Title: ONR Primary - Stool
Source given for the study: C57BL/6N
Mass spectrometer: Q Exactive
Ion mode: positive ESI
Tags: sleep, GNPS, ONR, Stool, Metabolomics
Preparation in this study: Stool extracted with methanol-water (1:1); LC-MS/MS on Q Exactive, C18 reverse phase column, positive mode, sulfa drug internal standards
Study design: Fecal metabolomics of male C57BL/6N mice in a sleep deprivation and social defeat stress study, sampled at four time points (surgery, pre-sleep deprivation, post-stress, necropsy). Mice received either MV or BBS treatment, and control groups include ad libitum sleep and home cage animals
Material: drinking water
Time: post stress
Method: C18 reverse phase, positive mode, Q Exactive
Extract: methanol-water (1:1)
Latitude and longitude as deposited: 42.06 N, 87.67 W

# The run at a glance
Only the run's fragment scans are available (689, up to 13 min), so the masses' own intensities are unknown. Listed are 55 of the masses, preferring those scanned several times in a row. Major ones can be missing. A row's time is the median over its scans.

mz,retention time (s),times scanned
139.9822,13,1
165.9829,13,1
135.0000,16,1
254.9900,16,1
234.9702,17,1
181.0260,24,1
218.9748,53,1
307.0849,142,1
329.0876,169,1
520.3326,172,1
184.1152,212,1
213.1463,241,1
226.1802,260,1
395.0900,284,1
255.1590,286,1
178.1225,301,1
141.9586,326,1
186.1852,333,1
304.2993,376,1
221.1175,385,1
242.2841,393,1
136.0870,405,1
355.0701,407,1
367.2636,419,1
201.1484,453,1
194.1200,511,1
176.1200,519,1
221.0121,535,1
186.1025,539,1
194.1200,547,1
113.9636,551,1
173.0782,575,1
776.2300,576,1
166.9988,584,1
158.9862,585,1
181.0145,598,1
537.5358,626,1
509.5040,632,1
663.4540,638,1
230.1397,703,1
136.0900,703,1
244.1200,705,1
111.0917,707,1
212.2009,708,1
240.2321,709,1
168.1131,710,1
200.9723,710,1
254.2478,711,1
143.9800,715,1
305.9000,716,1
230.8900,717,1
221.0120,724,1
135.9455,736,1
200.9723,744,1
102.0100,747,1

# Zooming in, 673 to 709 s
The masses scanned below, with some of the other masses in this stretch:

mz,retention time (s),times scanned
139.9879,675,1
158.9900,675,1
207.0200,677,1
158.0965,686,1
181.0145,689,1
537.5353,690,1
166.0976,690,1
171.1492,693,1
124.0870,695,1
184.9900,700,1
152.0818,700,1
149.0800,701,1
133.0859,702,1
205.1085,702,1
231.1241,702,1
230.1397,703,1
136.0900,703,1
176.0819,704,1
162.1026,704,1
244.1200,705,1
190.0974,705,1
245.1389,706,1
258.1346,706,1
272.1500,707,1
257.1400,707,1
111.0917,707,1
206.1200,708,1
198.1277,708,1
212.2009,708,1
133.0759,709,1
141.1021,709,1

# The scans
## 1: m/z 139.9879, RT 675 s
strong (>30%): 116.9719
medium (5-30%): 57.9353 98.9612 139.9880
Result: Reads as inorganic or metal-containing ion. Estimated probability 0.80.

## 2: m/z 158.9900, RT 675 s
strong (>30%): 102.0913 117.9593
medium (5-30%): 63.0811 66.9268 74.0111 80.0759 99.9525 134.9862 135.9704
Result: Reads as inorganic or metal-containing ion. Estimated probability 0.80.

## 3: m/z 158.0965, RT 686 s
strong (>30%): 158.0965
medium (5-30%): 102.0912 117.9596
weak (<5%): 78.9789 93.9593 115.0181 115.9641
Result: Reads as inorganic or metal-containing ion. A better scan would help confirm this. Estimated probability 0.78.

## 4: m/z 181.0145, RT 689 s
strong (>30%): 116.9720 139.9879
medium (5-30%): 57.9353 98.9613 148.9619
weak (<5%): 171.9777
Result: Reads as inorganic or metal-containing ion. Estimated probability 0.80.

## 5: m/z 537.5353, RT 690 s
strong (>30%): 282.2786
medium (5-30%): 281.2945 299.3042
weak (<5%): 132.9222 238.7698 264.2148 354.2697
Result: [M+H]+ of C34H68N2O2; probably N-[2-(hexadecanoylamino)ethyl]hexadecanamide, CCCCCCCCCCCCCCCC(=O)NCCNC(=O)CCCCCCCCCCCCCCC or a near isomer. Estimated probability 0.72.
Annotated peaks:
281.2945 C18H37N2+
282.2786 C18H36NO+

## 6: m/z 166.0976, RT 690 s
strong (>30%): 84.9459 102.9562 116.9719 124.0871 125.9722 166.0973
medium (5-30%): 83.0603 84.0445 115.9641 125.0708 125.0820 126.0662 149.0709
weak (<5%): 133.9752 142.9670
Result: Ion C8H12N3O+, likely [M+H]+ of C8H11N3O; structure open.

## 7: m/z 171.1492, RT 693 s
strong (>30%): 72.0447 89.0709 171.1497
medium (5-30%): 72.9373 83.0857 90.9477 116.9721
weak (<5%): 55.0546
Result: Tentatively 3-Cyclohexyl-1,1-dimethylurea, CN(C)C(=O)NC1CCCCC1 (C9H18N2O, [M+H]+). Estimated probability 0.58.
Ranked candidates for C9H18N2O [M+H]+:
3-Cyclohexyl-1,1-dimethylurea, CN(C)C(=O)NC1CCCCC1 0.58
not listed 0.42
Annotated peaks:
55.0546 C4H7+ (C5H12N2O lost)
72.0447 C3H6NO+ (C6H13N lost)
83.0857 C6H11+ (C3H8N2O lost)
89.0709 C3H9N2O+ (C6H10 lost)
171.1497 precursor

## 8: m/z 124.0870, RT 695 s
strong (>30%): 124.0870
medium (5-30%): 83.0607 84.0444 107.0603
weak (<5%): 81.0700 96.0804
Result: The ion is C6H10N3+. Estimated probability 1.00.
Annotated peaks:
83.0607 C4H7N2+ (C2H3N lost)
107.0603 C6H7N2+ (NH3 lost)
124.0870 precursor

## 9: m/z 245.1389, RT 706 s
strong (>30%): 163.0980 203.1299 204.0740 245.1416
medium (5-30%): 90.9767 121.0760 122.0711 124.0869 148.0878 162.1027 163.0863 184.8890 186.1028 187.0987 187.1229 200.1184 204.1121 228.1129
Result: Losses from the precursor: NH3 to 228.1129, CH3NO to 200.1184.

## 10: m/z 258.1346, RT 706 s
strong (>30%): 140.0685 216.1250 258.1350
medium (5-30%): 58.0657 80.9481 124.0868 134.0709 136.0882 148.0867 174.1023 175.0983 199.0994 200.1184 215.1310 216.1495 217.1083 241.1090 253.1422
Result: Losses from the precursor: NH3 to 241.1090, C2H2O to 216.1250.

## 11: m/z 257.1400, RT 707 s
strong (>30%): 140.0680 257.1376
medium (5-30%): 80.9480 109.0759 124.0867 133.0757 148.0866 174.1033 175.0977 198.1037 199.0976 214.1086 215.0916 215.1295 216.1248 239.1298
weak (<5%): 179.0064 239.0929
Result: Losses from the precursor: C2H2O to 215.1295.

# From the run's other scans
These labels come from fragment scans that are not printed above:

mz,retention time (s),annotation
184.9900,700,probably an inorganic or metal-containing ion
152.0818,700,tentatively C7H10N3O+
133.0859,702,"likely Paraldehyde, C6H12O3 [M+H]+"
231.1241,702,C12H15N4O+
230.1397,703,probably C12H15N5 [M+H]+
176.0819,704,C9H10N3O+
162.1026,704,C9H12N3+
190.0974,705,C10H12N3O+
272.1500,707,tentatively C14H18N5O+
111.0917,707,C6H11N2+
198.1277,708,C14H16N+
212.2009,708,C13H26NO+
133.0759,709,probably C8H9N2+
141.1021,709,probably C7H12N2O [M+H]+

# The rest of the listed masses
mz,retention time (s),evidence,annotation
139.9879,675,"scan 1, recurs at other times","probably an inorganic or metal-containing ion (perhaps background, or a peak's tail)"
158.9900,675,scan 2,probably an inorganic or metal-containing ion
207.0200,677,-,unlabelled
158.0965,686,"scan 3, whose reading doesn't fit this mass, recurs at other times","unlabelled (perhaps background, or a peak's tail)"
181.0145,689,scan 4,probably an inorganic or metal-containing ion
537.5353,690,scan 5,"likely N-[2-(hexadecanoylamino)ethyl]hexadecanamide or an isomer, C34H68N2O2 [M+H]+, usually a lab contaminant"
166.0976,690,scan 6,probably C8H11N3O [M+H]+
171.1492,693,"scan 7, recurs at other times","tentatively 3-Cyclohexyl-1,1-dimethylurea, C9H18N2O [M+H]+ (perhaps background, or a peak's tail)"
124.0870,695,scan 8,C6H10N3+
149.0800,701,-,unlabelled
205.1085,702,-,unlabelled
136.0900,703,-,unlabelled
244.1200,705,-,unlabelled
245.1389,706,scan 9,unlabelled
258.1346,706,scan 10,unlabelled
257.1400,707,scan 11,unlabelled
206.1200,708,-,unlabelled